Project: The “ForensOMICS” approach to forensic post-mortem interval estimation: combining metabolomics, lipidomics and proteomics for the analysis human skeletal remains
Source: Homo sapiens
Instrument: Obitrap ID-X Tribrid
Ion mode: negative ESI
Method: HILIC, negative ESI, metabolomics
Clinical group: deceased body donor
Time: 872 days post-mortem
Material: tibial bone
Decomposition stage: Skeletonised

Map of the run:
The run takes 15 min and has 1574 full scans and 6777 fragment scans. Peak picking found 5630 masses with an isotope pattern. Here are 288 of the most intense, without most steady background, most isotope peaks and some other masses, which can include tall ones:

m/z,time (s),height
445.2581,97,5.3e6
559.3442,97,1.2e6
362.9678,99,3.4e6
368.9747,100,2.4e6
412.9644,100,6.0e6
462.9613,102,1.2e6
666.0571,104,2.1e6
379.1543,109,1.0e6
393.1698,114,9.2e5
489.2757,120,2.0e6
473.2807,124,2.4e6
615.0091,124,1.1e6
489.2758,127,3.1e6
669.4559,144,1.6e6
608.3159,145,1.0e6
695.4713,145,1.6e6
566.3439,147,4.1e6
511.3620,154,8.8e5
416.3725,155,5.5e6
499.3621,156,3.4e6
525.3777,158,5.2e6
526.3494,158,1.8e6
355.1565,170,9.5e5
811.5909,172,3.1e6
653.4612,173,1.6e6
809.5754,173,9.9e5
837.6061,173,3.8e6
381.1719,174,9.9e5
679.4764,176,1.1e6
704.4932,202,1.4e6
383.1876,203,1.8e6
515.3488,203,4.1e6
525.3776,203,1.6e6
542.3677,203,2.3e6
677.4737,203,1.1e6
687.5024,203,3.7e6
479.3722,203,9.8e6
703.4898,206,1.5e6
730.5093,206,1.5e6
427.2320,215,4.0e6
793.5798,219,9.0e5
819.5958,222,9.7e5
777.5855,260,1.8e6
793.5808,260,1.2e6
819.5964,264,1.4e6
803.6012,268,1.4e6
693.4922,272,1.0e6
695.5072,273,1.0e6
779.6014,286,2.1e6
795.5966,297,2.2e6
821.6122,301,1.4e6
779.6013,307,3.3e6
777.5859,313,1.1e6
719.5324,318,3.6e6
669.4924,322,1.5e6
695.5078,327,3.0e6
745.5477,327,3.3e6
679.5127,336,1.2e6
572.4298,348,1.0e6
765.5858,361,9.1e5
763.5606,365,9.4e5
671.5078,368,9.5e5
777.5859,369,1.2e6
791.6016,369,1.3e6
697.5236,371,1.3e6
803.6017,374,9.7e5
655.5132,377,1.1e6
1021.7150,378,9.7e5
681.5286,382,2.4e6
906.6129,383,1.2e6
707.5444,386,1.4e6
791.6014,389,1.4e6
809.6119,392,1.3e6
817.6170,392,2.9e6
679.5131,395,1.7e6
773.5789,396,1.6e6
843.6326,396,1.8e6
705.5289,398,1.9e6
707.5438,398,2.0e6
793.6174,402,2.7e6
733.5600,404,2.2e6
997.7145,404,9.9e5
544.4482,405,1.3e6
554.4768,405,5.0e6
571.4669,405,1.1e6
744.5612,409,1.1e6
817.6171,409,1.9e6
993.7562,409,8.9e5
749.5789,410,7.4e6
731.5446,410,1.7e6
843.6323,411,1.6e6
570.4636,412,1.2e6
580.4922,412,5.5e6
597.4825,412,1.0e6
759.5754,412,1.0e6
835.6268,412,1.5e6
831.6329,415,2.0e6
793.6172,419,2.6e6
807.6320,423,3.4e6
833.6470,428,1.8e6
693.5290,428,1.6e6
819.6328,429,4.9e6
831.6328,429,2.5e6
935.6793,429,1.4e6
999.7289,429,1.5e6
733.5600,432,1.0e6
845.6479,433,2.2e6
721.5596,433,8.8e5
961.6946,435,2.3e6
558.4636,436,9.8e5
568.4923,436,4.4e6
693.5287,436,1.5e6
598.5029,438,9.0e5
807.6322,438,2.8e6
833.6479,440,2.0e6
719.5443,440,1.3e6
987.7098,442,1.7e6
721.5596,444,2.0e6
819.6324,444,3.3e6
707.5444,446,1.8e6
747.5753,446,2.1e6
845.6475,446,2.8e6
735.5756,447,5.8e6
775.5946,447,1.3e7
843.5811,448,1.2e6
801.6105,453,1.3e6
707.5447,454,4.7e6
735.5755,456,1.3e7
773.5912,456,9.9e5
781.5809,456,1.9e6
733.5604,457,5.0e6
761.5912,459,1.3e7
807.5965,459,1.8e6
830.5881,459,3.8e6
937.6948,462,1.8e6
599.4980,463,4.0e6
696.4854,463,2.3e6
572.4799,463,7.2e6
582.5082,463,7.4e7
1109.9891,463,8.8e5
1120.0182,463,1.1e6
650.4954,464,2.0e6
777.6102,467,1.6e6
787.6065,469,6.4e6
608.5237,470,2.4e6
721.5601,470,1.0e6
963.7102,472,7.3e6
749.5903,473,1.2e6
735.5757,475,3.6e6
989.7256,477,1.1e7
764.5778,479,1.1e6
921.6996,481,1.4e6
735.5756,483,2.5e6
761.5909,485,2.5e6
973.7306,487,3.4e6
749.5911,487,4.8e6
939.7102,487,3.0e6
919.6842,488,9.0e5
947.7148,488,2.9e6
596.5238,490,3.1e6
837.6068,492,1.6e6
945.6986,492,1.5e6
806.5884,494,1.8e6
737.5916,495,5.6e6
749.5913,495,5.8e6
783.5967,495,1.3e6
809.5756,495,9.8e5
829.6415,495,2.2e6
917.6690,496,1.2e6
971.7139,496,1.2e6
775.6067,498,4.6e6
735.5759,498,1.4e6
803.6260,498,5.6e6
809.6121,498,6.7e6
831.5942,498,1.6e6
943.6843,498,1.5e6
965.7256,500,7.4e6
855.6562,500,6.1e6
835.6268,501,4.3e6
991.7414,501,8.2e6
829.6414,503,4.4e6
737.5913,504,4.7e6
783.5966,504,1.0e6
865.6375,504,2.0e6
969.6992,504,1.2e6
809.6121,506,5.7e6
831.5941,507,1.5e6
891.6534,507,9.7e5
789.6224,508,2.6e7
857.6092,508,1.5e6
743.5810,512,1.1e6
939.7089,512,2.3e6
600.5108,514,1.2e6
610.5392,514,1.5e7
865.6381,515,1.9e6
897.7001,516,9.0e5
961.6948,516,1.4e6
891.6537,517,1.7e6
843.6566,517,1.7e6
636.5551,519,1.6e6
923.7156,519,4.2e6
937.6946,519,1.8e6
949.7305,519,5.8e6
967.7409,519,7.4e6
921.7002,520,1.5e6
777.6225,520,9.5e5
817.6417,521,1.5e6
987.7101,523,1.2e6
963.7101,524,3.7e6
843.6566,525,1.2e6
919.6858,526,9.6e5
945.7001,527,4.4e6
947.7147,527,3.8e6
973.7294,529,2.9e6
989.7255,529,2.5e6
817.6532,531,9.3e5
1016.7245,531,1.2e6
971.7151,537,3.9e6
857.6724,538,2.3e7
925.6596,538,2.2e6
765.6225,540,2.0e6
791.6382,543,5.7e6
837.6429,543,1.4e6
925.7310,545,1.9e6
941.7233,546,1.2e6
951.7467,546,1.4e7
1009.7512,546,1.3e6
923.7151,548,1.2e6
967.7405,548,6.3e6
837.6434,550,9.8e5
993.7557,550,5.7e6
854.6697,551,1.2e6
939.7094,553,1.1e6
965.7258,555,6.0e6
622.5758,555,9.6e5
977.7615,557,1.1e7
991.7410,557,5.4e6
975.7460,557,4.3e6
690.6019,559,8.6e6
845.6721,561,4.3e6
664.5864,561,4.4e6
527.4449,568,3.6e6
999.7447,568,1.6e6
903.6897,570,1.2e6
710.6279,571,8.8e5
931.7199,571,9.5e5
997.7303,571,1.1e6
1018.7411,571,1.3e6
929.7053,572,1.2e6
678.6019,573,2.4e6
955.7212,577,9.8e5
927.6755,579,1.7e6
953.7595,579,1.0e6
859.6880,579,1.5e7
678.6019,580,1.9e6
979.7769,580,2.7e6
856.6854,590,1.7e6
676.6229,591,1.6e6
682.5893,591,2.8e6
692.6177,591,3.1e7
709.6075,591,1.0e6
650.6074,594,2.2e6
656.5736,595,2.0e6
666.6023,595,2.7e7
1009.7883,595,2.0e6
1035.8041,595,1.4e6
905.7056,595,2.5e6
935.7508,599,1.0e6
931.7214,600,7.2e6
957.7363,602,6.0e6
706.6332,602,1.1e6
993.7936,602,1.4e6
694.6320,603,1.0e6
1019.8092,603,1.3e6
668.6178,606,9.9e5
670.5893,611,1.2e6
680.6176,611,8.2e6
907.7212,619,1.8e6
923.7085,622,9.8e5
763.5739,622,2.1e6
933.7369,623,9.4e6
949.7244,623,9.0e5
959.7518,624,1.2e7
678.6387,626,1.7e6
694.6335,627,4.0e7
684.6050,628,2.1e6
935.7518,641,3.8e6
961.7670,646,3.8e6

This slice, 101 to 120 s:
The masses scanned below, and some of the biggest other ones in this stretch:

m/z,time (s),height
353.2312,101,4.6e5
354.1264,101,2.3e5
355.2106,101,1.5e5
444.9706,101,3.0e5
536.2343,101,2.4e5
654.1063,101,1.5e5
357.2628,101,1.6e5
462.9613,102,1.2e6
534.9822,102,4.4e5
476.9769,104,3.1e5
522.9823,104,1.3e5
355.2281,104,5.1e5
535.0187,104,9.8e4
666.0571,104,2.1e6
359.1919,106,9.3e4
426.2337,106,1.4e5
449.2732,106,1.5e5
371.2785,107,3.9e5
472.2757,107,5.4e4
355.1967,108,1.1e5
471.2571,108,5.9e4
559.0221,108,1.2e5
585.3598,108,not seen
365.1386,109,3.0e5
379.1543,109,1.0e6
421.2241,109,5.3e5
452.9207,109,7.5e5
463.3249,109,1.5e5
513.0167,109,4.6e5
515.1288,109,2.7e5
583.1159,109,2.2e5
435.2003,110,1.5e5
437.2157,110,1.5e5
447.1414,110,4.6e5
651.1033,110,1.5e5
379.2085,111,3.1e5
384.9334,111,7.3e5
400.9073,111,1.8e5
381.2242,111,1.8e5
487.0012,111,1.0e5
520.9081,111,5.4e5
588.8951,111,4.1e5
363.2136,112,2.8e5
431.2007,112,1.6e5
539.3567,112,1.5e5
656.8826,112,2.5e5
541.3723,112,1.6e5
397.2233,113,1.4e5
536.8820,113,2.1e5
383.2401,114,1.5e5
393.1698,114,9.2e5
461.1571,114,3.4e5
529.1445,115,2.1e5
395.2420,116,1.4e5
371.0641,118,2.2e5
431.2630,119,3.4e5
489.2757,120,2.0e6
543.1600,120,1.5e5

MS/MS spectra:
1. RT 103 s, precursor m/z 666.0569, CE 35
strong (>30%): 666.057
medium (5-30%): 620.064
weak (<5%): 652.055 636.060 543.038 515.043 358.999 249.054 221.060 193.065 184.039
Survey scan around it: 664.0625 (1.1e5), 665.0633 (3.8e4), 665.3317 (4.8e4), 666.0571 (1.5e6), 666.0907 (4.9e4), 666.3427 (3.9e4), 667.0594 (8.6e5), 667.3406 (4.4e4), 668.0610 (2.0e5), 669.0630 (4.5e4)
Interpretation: No annotation.

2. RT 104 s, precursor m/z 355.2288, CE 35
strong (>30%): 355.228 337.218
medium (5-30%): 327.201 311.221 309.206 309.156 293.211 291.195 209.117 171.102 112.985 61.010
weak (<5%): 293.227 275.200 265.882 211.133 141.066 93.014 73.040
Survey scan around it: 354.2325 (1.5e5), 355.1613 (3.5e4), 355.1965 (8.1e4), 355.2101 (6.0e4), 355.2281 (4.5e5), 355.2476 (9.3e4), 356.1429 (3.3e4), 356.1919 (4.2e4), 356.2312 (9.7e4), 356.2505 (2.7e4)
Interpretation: Precursor loses H2O to 337.218.

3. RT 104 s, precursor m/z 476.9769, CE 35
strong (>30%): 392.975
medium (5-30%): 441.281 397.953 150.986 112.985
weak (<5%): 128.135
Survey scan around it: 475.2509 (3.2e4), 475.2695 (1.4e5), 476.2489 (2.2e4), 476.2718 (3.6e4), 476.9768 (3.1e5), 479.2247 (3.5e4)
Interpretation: Likely inorganic or metal-containing ion. Confidence 0.65.

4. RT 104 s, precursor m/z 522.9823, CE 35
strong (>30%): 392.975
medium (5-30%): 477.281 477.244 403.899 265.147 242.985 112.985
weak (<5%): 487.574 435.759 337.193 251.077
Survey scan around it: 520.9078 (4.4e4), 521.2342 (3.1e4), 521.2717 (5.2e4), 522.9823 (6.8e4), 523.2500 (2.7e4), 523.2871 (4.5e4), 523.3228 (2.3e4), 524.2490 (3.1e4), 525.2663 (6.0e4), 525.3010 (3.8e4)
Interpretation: Likely inorganic or metal-containing ion. Confidence 0.65. The spectrum may be mixed.

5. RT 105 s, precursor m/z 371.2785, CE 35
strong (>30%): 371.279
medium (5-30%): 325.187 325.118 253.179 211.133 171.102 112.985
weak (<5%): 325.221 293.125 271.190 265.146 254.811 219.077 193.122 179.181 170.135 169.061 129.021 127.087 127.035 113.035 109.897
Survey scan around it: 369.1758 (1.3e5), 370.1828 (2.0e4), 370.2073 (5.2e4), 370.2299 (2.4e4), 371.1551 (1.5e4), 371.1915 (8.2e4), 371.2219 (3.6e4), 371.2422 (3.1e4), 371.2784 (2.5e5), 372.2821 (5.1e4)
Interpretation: Likely formula C21H40O5 ([M-H]-, ion C21H39O5-).

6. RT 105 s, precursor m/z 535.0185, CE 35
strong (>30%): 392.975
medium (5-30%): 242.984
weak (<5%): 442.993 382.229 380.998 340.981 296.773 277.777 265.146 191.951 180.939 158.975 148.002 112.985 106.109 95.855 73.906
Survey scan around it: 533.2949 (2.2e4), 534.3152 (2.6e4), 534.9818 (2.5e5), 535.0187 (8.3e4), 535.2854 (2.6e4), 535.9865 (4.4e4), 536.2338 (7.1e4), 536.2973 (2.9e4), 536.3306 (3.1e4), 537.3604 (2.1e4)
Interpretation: Likely inorganic or metal-containing ion. Confidence 0.65. The spectrum may be mixed.

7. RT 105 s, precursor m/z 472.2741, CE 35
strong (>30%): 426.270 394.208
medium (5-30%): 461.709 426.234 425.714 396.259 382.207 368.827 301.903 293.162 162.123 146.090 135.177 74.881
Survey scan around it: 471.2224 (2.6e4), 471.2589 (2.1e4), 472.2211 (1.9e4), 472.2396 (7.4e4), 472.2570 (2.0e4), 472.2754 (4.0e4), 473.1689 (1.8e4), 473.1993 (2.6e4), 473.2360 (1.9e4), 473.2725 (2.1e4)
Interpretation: Ion formula C21H38N5O7-; adduct and structure open. A better scan would help confirm this. Confidence 0.91. The spectrum may be mixed.
Peak formulas, by exact mass:
- 162.123 C6H16N3O2-
- 382.207 C17H28N5O5- (loss of C4H10O2)
- 394.208 C18H28N5O5-
- 396.259 C19H34N5O4- (loss of C2H4O3)
- 426.234 C19H32N5O6- (loss of C2H6O)
- 426.270 C20H36N5O5- (loss of CH2O2)

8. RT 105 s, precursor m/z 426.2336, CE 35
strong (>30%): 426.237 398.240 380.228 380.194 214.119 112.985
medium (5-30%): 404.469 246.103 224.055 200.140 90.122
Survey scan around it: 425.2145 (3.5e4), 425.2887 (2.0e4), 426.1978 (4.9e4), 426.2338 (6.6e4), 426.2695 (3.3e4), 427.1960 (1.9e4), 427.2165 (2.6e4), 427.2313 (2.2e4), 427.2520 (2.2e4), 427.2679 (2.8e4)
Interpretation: Precursor loses CO to 398.240, CH2O2 to 380.228. The spectrum may be mixed.

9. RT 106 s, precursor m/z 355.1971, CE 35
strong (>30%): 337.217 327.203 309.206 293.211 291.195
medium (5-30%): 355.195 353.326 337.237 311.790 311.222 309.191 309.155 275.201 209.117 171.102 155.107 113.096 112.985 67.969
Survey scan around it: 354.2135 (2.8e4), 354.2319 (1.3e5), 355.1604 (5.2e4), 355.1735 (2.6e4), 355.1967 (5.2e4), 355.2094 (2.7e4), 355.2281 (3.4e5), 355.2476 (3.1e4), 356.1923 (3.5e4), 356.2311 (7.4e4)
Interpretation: Precursor loses CO to 327.203. The spectrum may be mixed.

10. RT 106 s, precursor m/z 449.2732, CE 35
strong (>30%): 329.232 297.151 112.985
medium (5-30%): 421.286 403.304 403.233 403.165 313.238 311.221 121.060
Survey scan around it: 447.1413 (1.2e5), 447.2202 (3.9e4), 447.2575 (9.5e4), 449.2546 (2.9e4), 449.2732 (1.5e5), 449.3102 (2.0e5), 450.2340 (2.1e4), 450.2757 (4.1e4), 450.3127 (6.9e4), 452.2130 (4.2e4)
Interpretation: Probably MG 18:1;O3, C21H40O7, as [M+HCOO]-. A better scan would help confirm this. Confidence 0.70. The spectrum may be mixed.
Peak formulas, by exact mass:
- 297.151 C12H25O8-
- 311.221 C18H31O4-
- 313.238 C18H33O4-
- 329.232 C18H33O5-
- 403.233 C20H35O8- (loss of C2H6O)

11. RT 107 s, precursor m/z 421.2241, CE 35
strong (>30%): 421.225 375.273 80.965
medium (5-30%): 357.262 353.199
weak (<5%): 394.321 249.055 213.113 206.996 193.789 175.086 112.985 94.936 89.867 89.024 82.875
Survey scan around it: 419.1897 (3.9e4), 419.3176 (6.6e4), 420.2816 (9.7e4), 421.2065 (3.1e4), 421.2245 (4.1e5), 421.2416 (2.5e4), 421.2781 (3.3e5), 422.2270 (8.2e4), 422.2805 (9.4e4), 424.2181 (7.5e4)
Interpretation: Likely formula C20H38O7S ([M-H]-, ion C20H37O7S-). Confidence 0.86.
Chance of each structure for C20H38O7S [M-H]-:
- Docusate, CCCCC(CC)COC(=O)CC(C(=O)OCC(CC)CCCC)S(=O)(=O)O, p=0.26
- 1,4-dioctoxy-1,4-dioxobutane-2-sulfonic acid, CCCCCCCCOC(=O)CC(C(=O)OCCCCCCCC)S(=O)(=O)O, p=0.10
- 2,3-bis(2-ethylhexyl)-2-sulfobutanedioic acid, CCCCC(CC)CC(C(=O)O)C(CC(CC)CCCC)(C(=O)O)S(=O)(=O)O, p=0.08
- not listed, p=0.56
Peak formulas, by exact mass:
- 80.965 HO3S-
- 353.199 C16H33O6S- (loss of C4H4O)
- 357.262 C20H37O5- (loss of O2S)
- 421.225 precursor

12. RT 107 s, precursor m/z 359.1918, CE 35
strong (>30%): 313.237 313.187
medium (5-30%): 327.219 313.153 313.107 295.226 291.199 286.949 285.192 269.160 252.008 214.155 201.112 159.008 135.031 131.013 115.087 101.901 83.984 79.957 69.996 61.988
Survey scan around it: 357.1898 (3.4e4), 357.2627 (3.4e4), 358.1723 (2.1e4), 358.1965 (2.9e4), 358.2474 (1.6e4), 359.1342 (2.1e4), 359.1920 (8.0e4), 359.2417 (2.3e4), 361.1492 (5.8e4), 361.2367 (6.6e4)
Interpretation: Precursor loses CH2O2 to 313.187, C2H2O3 to 285.192.

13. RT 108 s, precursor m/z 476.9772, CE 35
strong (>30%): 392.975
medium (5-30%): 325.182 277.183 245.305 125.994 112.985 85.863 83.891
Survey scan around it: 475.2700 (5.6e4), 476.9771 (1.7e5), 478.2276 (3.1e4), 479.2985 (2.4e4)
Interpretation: Likely inorganic or metal-containing ion. A better scan would help confirm this. Confidence 0.77.

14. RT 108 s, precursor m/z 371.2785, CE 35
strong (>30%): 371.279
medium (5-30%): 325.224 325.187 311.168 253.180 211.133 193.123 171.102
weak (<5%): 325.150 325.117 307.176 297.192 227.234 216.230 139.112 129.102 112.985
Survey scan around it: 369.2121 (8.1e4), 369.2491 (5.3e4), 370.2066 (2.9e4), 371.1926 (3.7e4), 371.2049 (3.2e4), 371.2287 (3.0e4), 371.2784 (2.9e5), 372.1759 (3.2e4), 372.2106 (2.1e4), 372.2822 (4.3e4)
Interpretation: Likely formula C21H40O5 ([M-H]-, ion C21H39O5-).

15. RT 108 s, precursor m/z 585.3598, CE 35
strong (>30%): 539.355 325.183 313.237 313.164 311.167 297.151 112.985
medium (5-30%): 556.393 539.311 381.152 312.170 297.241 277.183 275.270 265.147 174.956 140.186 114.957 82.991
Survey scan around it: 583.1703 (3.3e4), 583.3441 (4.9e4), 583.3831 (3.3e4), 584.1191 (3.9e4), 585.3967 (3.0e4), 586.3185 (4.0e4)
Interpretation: Tentative composition C31H53O10-. This ion alone may not settle the call. Confidence 0.82.
Peak formulas, by exact mass:
- 297.151 C19H21O3-
- 297.241 C18H33O3-
- 311.167 C13H27O8-
- 313.164 C16H25O6-
- 313.237 C18H33O4-
- 325.183 C14H29O8-
- 539.355 C30H51O8- (loss of CH2O2)

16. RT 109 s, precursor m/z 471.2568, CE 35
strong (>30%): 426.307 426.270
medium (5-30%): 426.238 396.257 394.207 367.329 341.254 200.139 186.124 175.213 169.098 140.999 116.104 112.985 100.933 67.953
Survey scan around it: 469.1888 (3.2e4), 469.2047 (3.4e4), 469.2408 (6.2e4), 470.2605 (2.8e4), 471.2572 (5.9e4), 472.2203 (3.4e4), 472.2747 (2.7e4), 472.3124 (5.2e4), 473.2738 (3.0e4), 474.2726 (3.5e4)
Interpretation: Ion formula C22H40NaO9-; adduct and structure open. This ion alone may not settle the call. Some main peaks are unassigned, so the spectrum may be mixed.

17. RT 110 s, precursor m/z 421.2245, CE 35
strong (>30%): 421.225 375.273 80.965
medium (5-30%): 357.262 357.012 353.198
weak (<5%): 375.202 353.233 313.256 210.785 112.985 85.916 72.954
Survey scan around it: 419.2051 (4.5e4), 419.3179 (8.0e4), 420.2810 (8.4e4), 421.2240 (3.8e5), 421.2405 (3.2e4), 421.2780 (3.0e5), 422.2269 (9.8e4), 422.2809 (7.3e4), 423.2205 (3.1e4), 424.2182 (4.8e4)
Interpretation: Likely formula C20H38O7S ([M-H]-, ion C20H37O7S-). Confidence 0.86.
Chance of each structure for C20H38O7S [M-H]-:
- Docusate, CCCCC(CC)COC(=O)CC(C(=O)OCC(CC)CCCC)S(=O)(=O)O, p=0.26
- 1,4-dioctoxy-1,4-dioxobutane-2-sulfonic acid, CCCCCCCCOC(=O)CC(C(=O)OCCCCCCCC)S(=O)(=O)O, p=0.10
- 2,3-bis(2-ethylhexyl)-2-sulfobutanedioic acid, CCCCC(CC)CC(C(=O)O)C(CC(CC)CCCC)(C(=O)O)S(=O)(=O)O, p=0.08
- not listed, p=0.56
Peak formulas, by exact mass:
- 80.965 HO3S-
- 357.262 C20H37O5- (loss of O2S)
- 421.225 precursor

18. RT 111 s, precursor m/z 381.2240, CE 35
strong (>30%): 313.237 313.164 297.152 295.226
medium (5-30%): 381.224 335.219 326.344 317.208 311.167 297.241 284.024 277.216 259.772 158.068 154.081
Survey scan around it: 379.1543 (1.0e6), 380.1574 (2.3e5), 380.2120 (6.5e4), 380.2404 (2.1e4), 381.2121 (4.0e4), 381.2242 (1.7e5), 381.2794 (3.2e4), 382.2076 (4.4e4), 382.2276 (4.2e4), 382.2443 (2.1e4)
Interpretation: Precursor loses CH2O2 to 335.219, CH2O2 + H2O to 317.208. Candidate ion formulas, none certain: C21H33O6- 0.31.

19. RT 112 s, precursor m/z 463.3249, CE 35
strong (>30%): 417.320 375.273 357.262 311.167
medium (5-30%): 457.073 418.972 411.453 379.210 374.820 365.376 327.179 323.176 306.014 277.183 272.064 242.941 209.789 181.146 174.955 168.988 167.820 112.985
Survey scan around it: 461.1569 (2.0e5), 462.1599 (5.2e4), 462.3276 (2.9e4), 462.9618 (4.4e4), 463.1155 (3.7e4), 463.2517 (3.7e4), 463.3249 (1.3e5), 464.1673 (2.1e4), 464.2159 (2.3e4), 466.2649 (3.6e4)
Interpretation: Precursor loses CH2O2 to 417.320. Candidate ion formulas, none certain: C24H47O8- 0.50.

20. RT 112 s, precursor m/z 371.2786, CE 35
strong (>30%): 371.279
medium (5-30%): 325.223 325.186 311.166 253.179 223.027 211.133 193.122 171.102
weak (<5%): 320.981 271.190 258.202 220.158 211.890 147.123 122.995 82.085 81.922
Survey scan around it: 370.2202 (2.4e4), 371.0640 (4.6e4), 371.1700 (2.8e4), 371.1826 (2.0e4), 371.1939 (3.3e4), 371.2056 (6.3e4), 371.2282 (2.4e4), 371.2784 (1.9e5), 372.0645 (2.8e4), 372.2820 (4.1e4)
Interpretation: Tentative composition C21H39O5-. A better scan would help confirm this. The spectrum may be mixed.

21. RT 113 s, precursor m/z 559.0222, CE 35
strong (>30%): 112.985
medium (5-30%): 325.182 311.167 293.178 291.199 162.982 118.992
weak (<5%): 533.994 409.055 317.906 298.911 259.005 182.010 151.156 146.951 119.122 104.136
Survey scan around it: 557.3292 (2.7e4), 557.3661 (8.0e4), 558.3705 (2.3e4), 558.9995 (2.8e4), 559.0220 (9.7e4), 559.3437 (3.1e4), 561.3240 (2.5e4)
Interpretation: Likely inorganic or metal-containing ion. Confidence 0.80.

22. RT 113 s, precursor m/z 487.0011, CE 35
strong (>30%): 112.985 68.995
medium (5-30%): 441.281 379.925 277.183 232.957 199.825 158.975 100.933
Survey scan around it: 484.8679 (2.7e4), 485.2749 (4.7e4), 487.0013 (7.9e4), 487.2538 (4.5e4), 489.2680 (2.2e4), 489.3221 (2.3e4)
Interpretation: Likely inorganic or metal-containing ion. Confidence 0.80.

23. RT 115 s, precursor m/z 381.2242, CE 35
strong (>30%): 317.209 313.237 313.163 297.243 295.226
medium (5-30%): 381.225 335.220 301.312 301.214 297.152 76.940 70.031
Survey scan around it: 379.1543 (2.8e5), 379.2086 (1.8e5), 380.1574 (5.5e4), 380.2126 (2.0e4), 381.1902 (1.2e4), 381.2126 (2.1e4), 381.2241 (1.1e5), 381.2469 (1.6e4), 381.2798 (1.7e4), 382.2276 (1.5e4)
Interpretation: Precursor loses CH2O2 to 335.220, CH2O2 + H2O to 317.209, C5H8 to 313.163. Candidate ion formulas, none certain: C21H33O6- 0.33.

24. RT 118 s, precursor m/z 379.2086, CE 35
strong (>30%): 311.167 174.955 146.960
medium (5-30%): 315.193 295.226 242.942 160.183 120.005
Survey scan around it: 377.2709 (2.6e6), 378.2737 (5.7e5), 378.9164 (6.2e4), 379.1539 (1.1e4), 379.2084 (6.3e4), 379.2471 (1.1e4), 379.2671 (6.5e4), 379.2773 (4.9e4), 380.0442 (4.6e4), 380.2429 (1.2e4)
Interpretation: Unknown. The spectrum may be mixed.

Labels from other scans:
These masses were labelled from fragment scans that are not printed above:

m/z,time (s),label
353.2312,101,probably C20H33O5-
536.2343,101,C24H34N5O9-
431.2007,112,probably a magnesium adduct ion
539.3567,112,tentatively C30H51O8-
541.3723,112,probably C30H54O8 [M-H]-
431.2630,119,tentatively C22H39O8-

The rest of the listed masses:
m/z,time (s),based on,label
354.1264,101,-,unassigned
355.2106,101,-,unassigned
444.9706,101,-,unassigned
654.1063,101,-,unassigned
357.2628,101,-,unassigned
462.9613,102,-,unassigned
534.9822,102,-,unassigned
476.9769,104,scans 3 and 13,probably an inorganic or metal-containing ion
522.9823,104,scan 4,probably an inorganic or metal-containing ion
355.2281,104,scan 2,unassigned
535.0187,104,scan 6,probably an inorganic or metal-containing ion
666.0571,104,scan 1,unassigned
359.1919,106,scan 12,unassigned
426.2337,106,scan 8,unassigned
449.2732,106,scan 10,"likely MG 18:1;O3, C21H40O7 [M+HCOO]- (the spectrum may be mixed)"
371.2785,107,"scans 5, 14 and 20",probably C21H40O5 [M-H]-
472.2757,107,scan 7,probably C21H38N5O7- (the spectrum may be mixed)
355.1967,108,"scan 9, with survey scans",probably an isotope peak of 353.1982
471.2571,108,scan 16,probably C22H40NaO9- (the spectrum may be mixed)
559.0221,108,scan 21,probably an inorganic or metal-containing ion
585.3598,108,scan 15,"tentatively C31H53O10- (not in the survey scan, so doubtful)"
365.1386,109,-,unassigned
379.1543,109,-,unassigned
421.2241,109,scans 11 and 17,probably C20H38O7S [M-H]-
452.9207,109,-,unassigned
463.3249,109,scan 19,unassigned
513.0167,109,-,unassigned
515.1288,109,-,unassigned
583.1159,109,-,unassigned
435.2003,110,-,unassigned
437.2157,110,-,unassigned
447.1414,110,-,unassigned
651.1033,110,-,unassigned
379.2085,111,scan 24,unassigned
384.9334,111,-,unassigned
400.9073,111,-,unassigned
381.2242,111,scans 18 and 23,unassigned
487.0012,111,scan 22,probably an inorganic or metal-containing ion
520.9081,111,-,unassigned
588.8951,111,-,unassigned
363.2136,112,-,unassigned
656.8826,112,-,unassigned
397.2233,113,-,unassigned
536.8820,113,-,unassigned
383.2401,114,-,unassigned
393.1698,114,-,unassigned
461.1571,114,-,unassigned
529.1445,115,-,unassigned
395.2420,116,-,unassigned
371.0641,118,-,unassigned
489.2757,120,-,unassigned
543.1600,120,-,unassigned